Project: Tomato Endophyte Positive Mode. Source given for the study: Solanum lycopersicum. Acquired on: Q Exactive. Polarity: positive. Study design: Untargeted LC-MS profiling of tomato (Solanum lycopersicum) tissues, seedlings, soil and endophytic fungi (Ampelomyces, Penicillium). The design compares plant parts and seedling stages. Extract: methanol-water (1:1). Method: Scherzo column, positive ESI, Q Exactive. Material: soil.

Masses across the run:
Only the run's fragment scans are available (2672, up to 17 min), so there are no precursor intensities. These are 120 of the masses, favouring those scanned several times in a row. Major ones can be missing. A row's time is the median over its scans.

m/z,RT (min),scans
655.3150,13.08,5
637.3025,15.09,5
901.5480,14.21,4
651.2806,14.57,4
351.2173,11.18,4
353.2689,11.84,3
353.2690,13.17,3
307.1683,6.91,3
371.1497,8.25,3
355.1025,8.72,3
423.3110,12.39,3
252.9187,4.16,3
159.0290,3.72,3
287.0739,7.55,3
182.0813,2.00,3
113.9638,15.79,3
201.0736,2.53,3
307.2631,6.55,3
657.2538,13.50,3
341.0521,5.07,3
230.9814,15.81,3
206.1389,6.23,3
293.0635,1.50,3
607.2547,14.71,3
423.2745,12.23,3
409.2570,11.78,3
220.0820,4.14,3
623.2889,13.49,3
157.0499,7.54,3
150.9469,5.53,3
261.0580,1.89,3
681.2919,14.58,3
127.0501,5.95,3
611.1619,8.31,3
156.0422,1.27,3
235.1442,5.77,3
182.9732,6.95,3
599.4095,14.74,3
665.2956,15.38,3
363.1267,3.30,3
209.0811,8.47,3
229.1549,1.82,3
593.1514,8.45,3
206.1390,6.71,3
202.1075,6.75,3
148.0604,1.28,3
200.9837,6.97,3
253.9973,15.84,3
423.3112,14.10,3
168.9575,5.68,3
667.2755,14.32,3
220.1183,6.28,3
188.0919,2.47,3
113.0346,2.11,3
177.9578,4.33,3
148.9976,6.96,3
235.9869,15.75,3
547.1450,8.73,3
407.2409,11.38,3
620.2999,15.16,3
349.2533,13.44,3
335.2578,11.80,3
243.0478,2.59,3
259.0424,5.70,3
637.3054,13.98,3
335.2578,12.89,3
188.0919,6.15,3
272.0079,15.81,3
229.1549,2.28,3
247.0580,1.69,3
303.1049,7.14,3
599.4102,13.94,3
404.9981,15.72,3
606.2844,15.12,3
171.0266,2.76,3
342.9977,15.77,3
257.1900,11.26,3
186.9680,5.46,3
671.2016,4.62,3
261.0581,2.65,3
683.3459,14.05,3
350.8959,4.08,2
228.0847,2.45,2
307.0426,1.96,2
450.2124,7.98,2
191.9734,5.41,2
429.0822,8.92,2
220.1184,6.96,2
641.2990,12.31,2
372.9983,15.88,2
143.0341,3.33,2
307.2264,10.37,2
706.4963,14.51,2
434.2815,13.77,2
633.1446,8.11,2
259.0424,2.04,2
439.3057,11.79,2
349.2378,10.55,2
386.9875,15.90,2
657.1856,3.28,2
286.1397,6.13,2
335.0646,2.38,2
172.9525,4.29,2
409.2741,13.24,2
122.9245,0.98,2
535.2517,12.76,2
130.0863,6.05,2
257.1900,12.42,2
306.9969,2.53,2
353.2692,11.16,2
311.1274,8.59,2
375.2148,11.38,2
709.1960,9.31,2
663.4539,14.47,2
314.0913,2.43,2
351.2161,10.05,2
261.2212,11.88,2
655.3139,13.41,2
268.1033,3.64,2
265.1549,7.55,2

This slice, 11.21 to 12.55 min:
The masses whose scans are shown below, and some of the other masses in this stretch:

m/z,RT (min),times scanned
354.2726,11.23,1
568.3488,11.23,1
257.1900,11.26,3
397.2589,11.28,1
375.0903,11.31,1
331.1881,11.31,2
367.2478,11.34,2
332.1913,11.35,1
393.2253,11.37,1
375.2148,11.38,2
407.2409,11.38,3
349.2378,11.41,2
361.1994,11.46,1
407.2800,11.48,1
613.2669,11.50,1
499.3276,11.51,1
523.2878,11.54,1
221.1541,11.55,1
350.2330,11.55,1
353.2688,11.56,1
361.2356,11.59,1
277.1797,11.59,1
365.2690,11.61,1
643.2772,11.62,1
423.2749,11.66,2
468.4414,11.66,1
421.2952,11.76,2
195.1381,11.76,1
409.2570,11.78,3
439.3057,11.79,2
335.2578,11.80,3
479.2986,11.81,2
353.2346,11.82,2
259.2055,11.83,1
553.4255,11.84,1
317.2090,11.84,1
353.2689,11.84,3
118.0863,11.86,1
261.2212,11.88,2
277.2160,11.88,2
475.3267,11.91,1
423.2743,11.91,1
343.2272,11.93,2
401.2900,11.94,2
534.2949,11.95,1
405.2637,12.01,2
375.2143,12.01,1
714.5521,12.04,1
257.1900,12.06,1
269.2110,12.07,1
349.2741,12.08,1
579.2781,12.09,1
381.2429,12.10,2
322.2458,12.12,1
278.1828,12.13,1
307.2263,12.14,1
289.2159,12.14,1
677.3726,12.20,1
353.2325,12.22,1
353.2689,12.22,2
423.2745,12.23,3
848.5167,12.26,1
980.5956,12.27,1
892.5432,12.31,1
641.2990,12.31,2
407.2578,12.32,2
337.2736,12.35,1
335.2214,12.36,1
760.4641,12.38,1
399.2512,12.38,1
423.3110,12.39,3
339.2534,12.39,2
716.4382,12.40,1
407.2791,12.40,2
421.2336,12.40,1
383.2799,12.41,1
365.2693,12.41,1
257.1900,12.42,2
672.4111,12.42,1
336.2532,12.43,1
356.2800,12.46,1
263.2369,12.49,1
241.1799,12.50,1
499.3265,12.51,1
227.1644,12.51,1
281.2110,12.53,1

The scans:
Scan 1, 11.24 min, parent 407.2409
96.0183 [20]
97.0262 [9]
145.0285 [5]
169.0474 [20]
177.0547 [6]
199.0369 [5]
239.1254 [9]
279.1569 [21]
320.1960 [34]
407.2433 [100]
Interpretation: Likely formula C21H36O6 ([M+Na]+, ion C21H36NaO6+). A better scan would help confirm this.
Assigned peaks: 407.2433 = precursor | 279.1569 = C14H24NaO4+ | 239.1254 = C11H20NaO4+ | 177.0547 = C10H9O3+ | 169.0474 = C6H10NaO4+ | 145.0285 = C9H5O2+ | 97.0262 = C3H6NaO2+

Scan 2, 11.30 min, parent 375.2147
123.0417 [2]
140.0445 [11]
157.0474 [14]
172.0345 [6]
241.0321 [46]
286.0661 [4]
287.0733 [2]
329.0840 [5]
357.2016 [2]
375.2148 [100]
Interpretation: Likely formula C20H32O5 ([M+Na]+, ion C20H32NaO5+).

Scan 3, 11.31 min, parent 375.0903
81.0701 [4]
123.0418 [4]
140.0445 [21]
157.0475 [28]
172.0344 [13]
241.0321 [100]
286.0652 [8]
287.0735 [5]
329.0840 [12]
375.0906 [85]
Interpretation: Likely formula C13H20O11 ([M+Na]+, ion C13H20NaO11+).
Assigned peaks: 375.0906 = precursor | 329.0840 = C12H18NaO9+ | 287.0735 = C10H16NaO8+ | 241.0321 = C8H10NaO7+ | 157.0475 = C5H10NaO4+ | 123.0418 = C5H8NaO2+

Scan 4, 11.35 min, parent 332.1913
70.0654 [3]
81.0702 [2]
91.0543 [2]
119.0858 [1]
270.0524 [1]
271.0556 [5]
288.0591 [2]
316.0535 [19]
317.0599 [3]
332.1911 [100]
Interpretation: Small ions: 119.0858 C9H11+, 91.0543 C7H7+, 81.0702 C6H9+, 70.0654 C4H8N+. No confident formula. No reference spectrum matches.

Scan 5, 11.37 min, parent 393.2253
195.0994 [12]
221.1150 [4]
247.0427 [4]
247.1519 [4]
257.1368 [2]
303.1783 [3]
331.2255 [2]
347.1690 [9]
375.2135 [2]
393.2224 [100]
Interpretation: No confident formula. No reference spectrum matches.

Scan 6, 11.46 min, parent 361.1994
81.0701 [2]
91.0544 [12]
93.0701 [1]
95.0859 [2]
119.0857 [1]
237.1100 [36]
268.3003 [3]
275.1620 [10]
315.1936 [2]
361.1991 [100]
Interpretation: Ion formula probably C19H30NaO5+. Another ion of the same compound would help confirm this.
Assigned peaks: 361.1991 = precursor | 315.1936 = C18H28NaO3+ | 275.1620 = C15H24NaO3+ | 237.1100 = C11H18NaO4+ | 119.0857 = C9H11+ | 95.0859 = C7H11+ | 93.0701 = C7H9+ | 91.0544 = C7H7+ | 81.0701 = C6H9+

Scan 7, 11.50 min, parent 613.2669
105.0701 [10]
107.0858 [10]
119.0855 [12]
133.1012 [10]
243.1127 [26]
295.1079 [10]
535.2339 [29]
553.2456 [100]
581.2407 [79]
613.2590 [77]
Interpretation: Neutral losses: CH4O to 581.2407, C2H4O2 to 553.2456. Small ions: 133.1012 C10H13+, 119.0855 C9H11+, 107.0858 C8H11+, 105.0701 C8H9+. No confident formula. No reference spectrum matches.

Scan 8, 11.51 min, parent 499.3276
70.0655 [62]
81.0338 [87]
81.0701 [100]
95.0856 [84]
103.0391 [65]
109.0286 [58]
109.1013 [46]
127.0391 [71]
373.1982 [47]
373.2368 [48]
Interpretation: Small ions: 127.0391 C6H7O3+, 109.1013 C8H13+, 109.0286 C6H5O2+, 103.0391 C4H7O3+, 95.0856 C7H11+, 81.0701 C6H9+, 81.0338 C5H5O+, 70.0655 C4H8N+. Commonly read as 70.0655 (proline immonium), though other structures fit. Tentative formulas, best first: C28H43N4O4+ 0.12. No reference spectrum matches.

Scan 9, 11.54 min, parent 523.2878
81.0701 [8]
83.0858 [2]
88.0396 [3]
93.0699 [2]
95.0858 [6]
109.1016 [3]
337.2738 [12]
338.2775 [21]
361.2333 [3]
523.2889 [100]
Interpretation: Small ions: 109.1016 C8H13+, 95.0858 C7H11+, 93.0699 C7H9+, 88.0396 C3H6NO2+, 83.0858 C6H11+, 81.0701 C6H9+. No confident formula. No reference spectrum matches.

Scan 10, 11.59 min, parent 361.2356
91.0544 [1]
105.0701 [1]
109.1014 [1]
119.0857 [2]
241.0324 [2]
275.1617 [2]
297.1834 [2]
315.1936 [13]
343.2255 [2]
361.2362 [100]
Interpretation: Likely formula C20H34O4 ([M+Na]+, ion C20H34NaO4+).
Assigned peaks: 361.2362 = precursor | 343.2255 = C20H32NaO3+ | 315.1936 = C18H28NaO3+ | 275.1617 = C15H24NaO3+ | 119.0857 = C9H11+ | 109.1014 = C8H13+ | 105.0701 = C8H9+ | 91.0544 = C7H7+

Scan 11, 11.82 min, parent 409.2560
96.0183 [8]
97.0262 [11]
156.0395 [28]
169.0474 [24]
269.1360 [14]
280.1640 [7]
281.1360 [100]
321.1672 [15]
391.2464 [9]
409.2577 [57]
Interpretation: Ion formula probably C21H38NaO6+. A better scan would help confirm this.
Possible structures for C21H38O6 [M+Na]+ (probability): 0.07 CCC1OC(=O)C(C)CCCC(C)(OC)CC(C)C(=O)C(C)C(O)C1(C)O | 0.04 CCC1OC(=O)C(C)CC(C)CC(OC)CC(C)C(=O)C(C)C(O)C1(C)O | 0.89 something else
Assigned peaks: 409.2577 = precursor | 391.2464 = C21H36NaO5+ | 321.1672 = C16H26NaO5+ | 281.1360 = C13H22NaO5+ | 269.1360 = C12H22NaO5+ | 169.0474 = C6H10NaO4+ | 97.0262 = C3H6NaO2+

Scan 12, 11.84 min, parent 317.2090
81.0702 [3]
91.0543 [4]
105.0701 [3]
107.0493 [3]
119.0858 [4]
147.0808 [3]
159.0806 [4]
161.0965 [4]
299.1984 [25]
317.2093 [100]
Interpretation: Ion formula probably C18H30NaO3+.
Assigned peaks: 317.2093 = precursor | 299.1984 = C18H28NaO2+ | 161.0965 = C11H13O+ | 159.0806 = C11H11O+ | 147.0808 = C10H11O+ | 119.0858 = C9H11+ | 107.0493 = C7H7O+ | 105.0701 = C8H9+ | 91.0543 = C7H7+ | 81.0702 = C6H9+

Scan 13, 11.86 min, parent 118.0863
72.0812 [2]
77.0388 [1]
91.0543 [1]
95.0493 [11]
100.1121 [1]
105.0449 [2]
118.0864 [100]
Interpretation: Ion formula probably C5H12NO2+. Possibly formed in the source.

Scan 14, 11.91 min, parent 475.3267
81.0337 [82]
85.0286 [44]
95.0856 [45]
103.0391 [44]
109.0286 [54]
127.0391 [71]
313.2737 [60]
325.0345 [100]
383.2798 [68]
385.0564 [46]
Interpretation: Neutral losses: C6H10O5 to 313.2737. Small ions: 127.0391 C6H7O3+, 109.0286 C6H5O2+, 103.0391 C4H7O3+, 95.0856 C7H11+, 85.0286 C4H5O2+, 81.0337 C5H5O+. No confident formula. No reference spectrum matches.

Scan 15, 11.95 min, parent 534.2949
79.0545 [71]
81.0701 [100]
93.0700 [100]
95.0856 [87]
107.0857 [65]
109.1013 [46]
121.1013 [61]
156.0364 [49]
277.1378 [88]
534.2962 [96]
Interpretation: Small ions: 121.1013 C9H13+, 109.1013 C8H13+, 107.0857 C8H11+, 95.0856 C7H11+, 93.0700 C7H9+, 81.0701 C6H9+, 79.0545 C6H7+. No confident formula. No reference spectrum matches.

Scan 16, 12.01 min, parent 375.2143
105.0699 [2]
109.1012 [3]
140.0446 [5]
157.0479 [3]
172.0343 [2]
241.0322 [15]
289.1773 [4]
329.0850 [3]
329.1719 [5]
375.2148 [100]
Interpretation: Likely formula C20H32O5 ([M+Na]+, ion C20H32NaO5+).
Assigned peaks: 375.2148 = precursor | 329.1719 = C18H26NaO4+ | 289.1773 = C16H26NaO3+ | 157.0479 = C5H10NaO4+ | 109.1012 = C8H13+ | 105.0699 = C8H9+

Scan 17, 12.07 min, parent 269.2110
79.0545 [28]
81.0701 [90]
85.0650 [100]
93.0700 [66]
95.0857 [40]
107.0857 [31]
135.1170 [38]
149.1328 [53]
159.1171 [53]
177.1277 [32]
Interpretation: Ion formula probably C16H29O3+.
Assigned peaks: 149.1328 = C11H17+ | 135.1170 = C10H15+ | 107.0857 = C8H11+ | 95.0857 = C7H11+ | 93.0700 = C7H9+ | 85.0650 = C5H9O+ | 81.0701 = C6H9+ | 79.0545 = C6H7+

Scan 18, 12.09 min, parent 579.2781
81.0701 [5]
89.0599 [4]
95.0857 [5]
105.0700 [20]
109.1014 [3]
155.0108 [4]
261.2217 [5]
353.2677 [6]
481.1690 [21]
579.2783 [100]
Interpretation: Ion formula probably C28H44NaO11+.
Assigned peaks: 579.2783 = precursor | 481.1690 = C21H30NaO11+ | 261.2217 = C18H29O+ | 109.1014 = C8H13+ | 105.0700 = C8H9+ | 95.0857 = C7H11+ | 89.0599 = C4H9O2+ | 81.0701 = C6H9+

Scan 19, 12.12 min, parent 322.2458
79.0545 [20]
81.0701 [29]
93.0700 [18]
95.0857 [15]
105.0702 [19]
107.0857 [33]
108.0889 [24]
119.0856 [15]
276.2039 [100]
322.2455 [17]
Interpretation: The ion is C20H33O3+. What was isolated is the M+1 isotope of that ion.

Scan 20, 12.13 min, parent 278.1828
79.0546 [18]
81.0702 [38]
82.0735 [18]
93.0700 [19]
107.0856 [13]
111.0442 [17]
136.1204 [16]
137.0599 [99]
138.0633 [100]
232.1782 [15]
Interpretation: Ion formula probably C17H25O3+. What was isolated is the M+1 isotope of that ion.

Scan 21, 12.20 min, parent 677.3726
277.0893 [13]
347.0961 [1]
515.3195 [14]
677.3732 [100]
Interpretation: Ion formula probably C31H58NaO14+.
Assigned peaks: 677.3732 = precursor | 515.3195 = C25H48NaO9+ | 277.0893 = C9H18NaO8+

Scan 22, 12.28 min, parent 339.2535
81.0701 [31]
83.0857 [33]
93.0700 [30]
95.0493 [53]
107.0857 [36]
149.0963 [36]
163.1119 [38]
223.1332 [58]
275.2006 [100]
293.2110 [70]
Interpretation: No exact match. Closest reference: FA 18:2;O3 ([M+H-H2O]+ 311.2217), shifted by +28.0313 (+C2H4). That gives C20H35O4+. The scaffold is a hypothesis.
Assigned peaks: 293.2110 = C18H29O3+ | 275.2006 = C18H27O2+ | 163.1119 = C11H15O+ | 149.0963 = C10H13O+ | 107.0857 = C8H11+ | 95.0493 = C6H7O+ | 93.0700 = C7H9+ | 83.0857 = C6H11+ | 81.0701 = C6H9+

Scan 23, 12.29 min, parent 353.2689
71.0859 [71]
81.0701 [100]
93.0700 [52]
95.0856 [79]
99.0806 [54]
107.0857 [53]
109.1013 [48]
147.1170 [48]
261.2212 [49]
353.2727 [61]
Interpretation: Level 3: C21H36O4 | [M+H]+ | MG 18:3 or isomer. Double-bond position and branching are not determined.
Assigned peaks: 353.2727 = precursor | 261.2212 = C18H29O+ | 147.1170 = C11H15+ | 109.1013 = C8H13+ | 107.0857 = C8H11+ | 99.0806 = C6H11O+ | 95.0856 = C7H11+ | 93.0700 = C7H9+ | 81.0701 = C6H9+

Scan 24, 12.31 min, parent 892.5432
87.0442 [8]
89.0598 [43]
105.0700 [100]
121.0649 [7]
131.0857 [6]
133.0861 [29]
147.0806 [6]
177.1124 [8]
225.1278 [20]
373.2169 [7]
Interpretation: Likely formula C48H74O14 ([M+NH4]+, ion C48H78NO14+). Likely class: Benzene and substituted derivatives.
Assigned peaks: 373.2169 = C26H29O2+ | 225.1278 = C16H17O+ | 147.0806 = C10H11O+ | 131.0857 = C10H11+ | 121.0649 = C8H9O+ | 105.0700 = C8H9+ | 87.0442 = C4H7O2+

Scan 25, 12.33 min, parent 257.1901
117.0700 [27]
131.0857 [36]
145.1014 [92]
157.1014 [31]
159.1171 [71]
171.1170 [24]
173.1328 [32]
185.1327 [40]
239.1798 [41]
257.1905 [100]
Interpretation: The ion is C18H25O+.
Assigned peaks: 257.1905 = precursor | 239.1798 = C18H23+ | 185.1327 = C14H17+ | 173.1328 = C13H17+ | 171.1170 = C13H15+ | 159.1171 = C12H15+ | 157.1014 = C12H13+ | 145.1014 = C11H13+ | 131.0857 = C10H11+ | 117.0700 = C9H9+

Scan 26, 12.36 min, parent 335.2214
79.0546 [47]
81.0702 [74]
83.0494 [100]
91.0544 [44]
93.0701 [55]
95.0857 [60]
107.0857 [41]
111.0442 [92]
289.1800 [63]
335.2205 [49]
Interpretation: The ion is C20H31O4+.
Assigned peaks: 335.2205 = precursor | 289.1800 = C18H25O3+ | 111.0442 = C6H7O2+ | 107.0857 = C8H11+ | 95.0857 = C7H11+ | 93.0701 = C7H9+ | 91.0544 = C7H7+ | 83.0494 = C5H7O+ | 81.0702 = C6H9+ | 79.0546 = C6H7+

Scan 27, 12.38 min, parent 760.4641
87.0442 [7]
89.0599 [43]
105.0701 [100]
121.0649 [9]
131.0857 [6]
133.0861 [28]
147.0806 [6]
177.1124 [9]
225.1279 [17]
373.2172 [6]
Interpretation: Small ions: 133.0861 C6H13O3+, 131.0857 C10H11+, 121.0649 C8H9O+, 105.0701 C8H9+, 89.0599 C4H9O2+, 87.0442 C4H7O2+. Commonly read as 133.0861 (polyethylene glycol unit), 89.0599 (polyethylene glycol unit), though other structures fit. No confident formula. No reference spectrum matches.

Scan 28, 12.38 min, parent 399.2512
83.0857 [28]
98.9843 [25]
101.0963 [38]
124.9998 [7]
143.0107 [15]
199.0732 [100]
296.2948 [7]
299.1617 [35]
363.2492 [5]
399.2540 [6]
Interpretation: Formula C18H39O7P, ion [M+H]+. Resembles Tri(butoxyethyl)phosphate (CCCCOCCOP(=O)(OCCOCCCC)OCCOCCCC) but not peak for peak; possibly an isomer.
Assigned peaks: 399.2540 = precursor | 299.1617 = C12H28O6P+ | 199.0732 = C6H16O5P+ | 143.0107 = C2H8O5P+ | 124.9998 = C2H6O4P+ | 101.0963 = C6H13O+ | 98.9843 = H4O4P+ | 83.0857 = C6H11+

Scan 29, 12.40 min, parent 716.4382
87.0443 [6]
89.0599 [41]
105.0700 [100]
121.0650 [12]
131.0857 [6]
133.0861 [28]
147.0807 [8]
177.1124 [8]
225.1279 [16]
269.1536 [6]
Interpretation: Ion formula probably C40H62NO10+.
Assigned peaks: 269.1536 = C18H21O2+ | 225.1279 = C16H17O+ | 147.0807 = C10H11O+ | 131.0857 = C10H11+ | 121.0650 = C8H9O+ | 105.0700 = C8H9+ | 87.0443 = C4H7O2+

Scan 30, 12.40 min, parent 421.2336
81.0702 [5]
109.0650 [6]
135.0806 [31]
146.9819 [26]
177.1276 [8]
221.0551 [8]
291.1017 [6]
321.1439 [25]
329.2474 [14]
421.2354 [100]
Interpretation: Comes out with scan 28, and the two masses fit one molecule, C18H39O7P, as [M+H]+ there and [M+Na]+ here. C18H39O7P, seen as [M+Na]+; assigned to Tri(butoxyethyl)phosphate, CCCCOCCOP(=O)(OCCOCCCC)OCCOCCCC.
Possible structures for C18H39O7P [M+Na]+ (probability): 1.00 Tri(butoxyethyl)phosphate, CCCCOCCOP(=O)(OCCOCCCC)OCCOCCCC | 0.00 something else
Assigned peaks: 421.2354 = precursor | 321.1439 = C12H27NaO6P+ | 221.0551 = C6H15NaO5P+ | 177.1276 = C12H17O+ | 146.9819 = C2H5NaO4P+ | 135.0806 = C9H11O+ | 109.0650 = C7H9O+ | 81.0702 = C6H9+

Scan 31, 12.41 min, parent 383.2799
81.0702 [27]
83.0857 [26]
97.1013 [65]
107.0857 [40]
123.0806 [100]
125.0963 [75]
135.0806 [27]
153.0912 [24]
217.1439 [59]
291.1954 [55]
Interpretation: Likely formula C22H38O5 ([M+H]+, ion C22H39O5+).
Assigned peaks: 217.1439 = C11H21O4+ | 153.0912 = C9H13O2+ | 135.0806 = C9H11O+ | 125.0963 = C8H13O+ | 123.0806 = C8H11O+ | 107.0857 = C8H11+ | 97.1013 = C7H13+ | 83.0857 = C6H11+ | 81.0702 = C6H9+

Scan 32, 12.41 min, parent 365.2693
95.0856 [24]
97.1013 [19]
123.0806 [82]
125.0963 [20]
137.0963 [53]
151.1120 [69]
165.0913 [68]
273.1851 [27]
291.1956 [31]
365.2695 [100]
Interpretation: Comes out with scan 31, and the two masses fit one molecule, C22H38O5, as [M+H]+ there and [M+H-H2O]+ here. That would make the ion C22H37O4+.
Assigned peaks: 365.2695 = precursor | 291.1956 = C18H27O3+ | 165.0913 = C10H13O2+ | 151.1120 = C10H15O+ | 137.0963 = C9H13O+ | 125.0963 = C8H13O+ | 123.0806 = C8H11O+ | 97.1013 = C7H13+ | 95.0856 = C7H11+

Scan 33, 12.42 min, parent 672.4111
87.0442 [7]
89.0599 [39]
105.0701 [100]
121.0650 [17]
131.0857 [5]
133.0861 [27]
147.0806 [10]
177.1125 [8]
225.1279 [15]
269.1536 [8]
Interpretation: Tentative formulas, best first: C38H58NO9+ 0.59. If C38H58NO9+: assigned ions: 269.1536 C18H21O2+, 225.1279 C16H17O+, 147.0806 C10H11O+, 131.0857 C10H11+, 121.0650 C8H9O+, 105.0701 C8H9+, 87.0442 C4H7O2+. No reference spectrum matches.

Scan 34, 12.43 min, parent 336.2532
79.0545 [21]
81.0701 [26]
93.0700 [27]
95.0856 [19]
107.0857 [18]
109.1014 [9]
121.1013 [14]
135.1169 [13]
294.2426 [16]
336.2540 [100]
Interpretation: The ion is C20H34NO3+.
Assigned peaks: 336.2540 = precursor | 294.2426 = C18H32NO2+ | 135.1169 = C10H15+ | 121.1013 = C9H13+ | 109.1014 = C8H13+ | 107.0857 = C8H11+ | 95.0856 = C7H11+ | 93.0700 = C7H9+ | 81.0701 = C6H9+ | 79.0545 = C6H7+

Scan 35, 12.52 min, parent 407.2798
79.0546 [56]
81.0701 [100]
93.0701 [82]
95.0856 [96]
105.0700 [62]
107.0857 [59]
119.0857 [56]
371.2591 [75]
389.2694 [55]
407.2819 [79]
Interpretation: The ion is C24H39O5+.
Assigned peaks: 407.2819 = precursor | 389.2694 = C24H37O4+ | 371.2591 = C24H35O3+ | 119.0857 = C9H11+ | 107.0857 = C8H11+ | 105.0700 = C8H9+ | 95.0856 = C7H11+ | 93.0701 = C7H9+ | 81.0701 = C6H9+ | 79.0546 = C6H7+

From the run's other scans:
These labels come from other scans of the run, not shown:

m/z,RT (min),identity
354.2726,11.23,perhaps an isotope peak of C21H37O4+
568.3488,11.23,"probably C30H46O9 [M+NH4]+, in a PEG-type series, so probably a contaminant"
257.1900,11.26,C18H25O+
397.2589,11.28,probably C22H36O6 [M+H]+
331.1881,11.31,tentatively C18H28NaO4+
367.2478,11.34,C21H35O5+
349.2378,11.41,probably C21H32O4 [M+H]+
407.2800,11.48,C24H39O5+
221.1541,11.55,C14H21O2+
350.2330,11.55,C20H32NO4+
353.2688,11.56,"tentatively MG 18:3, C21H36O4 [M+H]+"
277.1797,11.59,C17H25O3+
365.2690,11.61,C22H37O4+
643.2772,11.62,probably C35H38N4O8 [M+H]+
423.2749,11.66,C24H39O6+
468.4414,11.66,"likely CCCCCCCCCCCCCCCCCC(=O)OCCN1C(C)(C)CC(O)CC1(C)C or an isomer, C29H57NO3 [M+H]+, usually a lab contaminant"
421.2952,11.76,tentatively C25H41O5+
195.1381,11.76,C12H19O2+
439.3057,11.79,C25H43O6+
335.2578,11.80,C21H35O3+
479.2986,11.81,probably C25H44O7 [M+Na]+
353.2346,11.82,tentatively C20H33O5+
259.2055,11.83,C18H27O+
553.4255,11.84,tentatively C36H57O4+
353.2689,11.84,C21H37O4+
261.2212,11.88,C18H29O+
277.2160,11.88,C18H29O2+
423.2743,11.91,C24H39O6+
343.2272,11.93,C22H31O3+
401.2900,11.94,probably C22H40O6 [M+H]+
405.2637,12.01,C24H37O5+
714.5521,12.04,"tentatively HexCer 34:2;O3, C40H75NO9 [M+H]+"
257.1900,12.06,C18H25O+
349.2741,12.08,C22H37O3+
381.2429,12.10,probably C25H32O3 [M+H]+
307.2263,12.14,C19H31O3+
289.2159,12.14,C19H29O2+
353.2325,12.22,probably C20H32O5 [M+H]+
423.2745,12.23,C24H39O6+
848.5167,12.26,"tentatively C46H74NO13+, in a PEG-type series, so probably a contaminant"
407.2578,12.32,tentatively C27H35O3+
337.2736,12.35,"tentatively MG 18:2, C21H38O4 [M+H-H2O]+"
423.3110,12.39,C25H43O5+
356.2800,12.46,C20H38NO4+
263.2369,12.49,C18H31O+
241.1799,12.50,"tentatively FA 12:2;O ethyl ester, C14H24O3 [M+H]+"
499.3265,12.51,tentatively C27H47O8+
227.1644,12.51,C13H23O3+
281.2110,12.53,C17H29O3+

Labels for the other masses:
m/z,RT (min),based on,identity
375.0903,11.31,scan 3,probably C13H20O11 [M+Na]+
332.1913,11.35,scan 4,unknown
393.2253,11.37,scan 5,unknown
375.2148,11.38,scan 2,probably C20H32O5 [M+Na]+
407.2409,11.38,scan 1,probably C21H36O6 [M+Na]+
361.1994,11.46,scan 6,tentatively C19H30NaO5+
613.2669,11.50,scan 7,unknown
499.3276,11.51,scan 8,unknown
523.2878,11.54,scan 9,unknown
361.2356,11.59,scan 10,probably C20H34O4 [M+Na]+
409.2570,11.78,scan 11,tentatively C21H38NaO6+
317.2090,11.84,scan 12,tentatively C18H30NaO3+
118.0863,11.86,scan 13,tentatively C5H12NO2+
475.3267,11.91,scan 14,unknown
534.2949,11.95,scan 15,unknown
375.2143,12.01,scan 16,probably C20H32O5 [M+Na]+
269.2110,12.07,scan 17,tentatively C16H29O3+
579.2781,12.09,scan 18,tentatively C28H44NaO11+
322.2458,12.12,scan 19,perhaps an isotope peak of C20H33O3+
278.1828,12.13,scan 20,perhaps an isotope peak of C17H25O3+
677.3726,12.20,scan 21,tentatively C31H58NaO14+
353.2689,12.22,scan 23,"tentatively MG 18:3 or an isomer, C21H36O4 [M+H]+"
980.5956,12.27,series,"probably a PEG-type polymer or detergent, in a series with steps of C2H4O"
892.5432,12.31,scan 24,"probably C48H74O14 [M+NH4]+, in a PEG-type series, so probably a contaminant"
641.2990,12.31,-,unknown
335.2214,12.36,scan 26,C20H31O4+
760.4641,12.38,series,"probably a PEG-type polymer or detergent, in a series with steps of C2H4O"
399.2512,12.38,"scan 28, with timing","probably [M+H]+ of the molecule that gives 421.2336 (Tri(butoxyethyl)phosphate), usually a lab contaminant"
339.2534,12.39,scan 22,C20H35O4+
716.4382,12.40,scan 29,"tentatively C40H62NO10+, in a PEG-type series, so probably a contaminant"
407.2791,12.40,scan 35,C24H39O5+
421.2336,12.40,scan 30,"Tri(butoxyethyl)phosphate, C18H39O7P [M+Na]+, usually a lab contaminant"
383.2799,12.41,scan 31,probably C22H38O5 [M+H]+
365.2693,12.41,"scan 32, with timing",probably [M+H-H2O]+ of the molecule that gives 383.2799 (C22H38O5)
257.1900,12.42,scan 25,C18H25O+
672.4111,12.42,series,"probably a PEG-type polymer or detergent, in a series with steps of C2H4O"
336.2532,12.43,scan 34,C20H34NO3+

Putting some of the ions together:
- At 12.40 min, 2 masses probably come from one molecule, Tri(butoxyethyl)phosphate (C18H39O7P), usually a lab contaminant: 421.2336 [M+Na]+ and 399.2512 [M+H]+.
- At 12.41 min, 2 masses probably come from one molecule, C22H38O5: 383.2799 [M+H]+ and 365.2693 [M+H-H2O]+.